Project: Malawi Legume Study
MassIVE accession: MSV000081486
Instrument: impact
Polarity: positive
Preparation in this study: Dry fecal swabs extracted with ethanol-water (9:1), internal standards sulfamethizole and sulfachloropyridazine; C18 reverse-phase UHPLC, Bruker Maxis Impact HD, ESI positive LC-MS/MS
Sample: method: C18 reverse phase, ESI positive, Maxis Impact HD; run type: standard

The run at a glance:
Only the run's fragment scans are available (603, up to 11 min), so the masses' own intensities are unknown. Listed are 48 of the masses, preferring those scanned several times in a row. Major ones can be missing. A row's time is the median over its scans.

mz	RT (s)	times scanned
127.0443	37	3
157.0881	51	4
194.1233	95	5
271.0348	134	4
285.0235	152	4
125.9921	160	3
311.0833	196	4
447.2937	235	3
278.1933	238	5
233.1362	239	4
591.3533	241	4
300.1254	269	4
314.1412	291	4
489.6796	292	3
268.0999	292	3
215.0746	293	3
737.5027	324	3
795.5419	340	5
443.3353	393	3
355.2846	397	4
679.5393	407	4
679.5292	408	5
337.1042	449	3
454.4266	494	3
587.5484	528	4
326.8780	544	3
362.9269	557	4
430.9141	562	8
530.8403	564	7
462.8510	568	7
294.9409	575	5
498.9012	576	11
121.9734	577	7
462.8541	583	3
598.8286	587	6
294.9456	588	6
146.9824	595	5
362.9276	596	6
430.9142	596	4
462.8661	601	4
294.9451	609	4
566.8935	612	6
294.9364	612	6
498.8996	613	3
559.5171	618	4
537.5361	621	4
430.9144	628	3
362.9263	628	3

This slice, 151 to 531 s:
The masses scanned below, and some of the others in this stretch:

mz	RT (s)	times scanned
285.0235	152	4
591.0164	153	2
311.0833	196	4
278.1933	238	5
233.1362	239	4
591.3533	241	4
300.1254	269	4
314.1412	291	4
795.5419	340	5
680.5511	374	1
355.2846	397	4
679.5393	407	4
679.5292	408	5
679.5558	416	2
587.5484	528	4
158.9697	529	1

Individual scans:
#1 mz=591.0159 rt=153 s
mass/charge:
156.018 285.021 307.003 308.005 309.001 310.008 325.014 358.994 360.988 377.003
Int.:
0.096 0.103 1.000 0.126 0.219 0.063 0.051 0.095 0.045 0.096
Ion formula C20H18Cl2N8NaO4S2+; adduct and structure open.

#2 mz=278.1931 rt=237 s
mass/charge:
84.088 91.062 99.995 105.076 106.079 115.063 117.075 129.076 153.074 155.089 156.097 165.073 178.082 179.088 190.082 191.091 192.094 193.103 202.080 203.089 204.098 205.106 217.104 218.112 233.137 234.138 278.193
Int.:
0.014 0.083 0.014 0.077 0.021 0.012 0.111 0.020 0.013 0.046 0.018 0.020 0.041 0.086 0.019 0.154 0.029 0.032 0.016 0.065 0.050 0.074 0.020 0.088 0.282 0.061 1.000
Tentative composition C20H24N+. This scan alone may not settle the call.

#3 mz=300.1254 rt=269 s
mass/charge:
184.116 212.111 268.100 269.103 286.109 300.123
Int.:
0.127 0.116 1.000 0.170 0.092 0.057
Mass differences fit CH4O to 268.100. Tentative formulas, best first: C14H22NO4S+, score 0.24. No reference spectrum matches.

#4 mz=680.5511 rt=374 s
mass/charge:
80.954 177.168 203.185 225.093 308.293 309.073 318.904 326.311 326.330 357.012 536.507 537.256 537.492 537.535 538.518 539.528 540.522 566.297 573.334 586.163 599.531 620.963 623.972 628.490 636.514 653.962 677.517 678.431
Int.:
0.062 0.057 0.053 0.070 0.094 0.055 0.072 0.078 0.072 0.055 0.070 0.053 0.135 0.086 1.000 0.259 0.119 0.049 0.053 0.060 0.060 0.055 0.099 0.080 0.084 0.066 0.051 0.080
Tentative composition C40H74NO7+. This scan alone may not settle the call.
Peak formulas, by exact mass: 225.093 C15H13O2+; 308.293 C20H38NO+; 536.507 C34H66NO3+; 537.535 C39H69+; 538.518 C34H68NO3+; 628.490 C39H66NO5+

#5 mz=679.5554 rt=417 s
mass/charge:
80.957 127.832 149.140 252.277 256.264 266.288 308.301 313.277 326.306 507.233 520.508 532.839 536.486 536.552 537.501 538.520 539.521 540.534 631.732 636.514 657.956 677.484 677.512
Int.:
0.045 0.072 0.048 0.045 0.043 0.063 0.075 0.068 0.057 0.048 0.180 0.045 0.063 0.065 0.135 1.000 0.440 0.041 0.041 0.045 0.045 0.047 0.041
Tentative formulas, best first: C40H76N2O4P+, score 0.12. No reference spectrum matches.

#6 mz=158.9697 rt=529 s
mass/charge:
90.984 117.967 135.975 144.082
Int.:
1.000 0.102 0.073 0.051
Reads as inorganic or metal-containing ion.

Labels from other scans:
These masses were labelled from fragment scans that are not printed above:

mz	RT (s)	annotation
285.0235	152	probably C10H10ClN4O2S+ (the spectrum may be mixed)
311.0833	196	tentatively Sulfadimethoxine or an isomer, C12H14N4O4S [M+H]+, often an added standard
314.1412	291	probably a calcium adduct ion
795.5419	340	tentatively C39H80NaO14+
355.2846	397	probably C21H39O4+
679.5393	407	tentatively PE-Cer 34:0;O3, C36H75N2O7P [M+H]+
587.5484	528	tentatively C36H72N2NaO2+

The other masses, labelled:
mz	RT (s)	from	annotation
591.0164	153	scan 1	probably C20H18Cl2N8NaO4S2+
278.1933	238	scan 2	tentatively C20H24N+
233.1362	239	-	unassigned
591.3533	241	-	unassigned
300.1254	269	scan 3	unassigned
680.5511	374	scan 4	tentatively C40H74NO7+
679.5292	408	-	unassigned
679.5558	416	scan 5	unassigned
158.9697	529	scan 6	probably an inorganic or metal-containing ion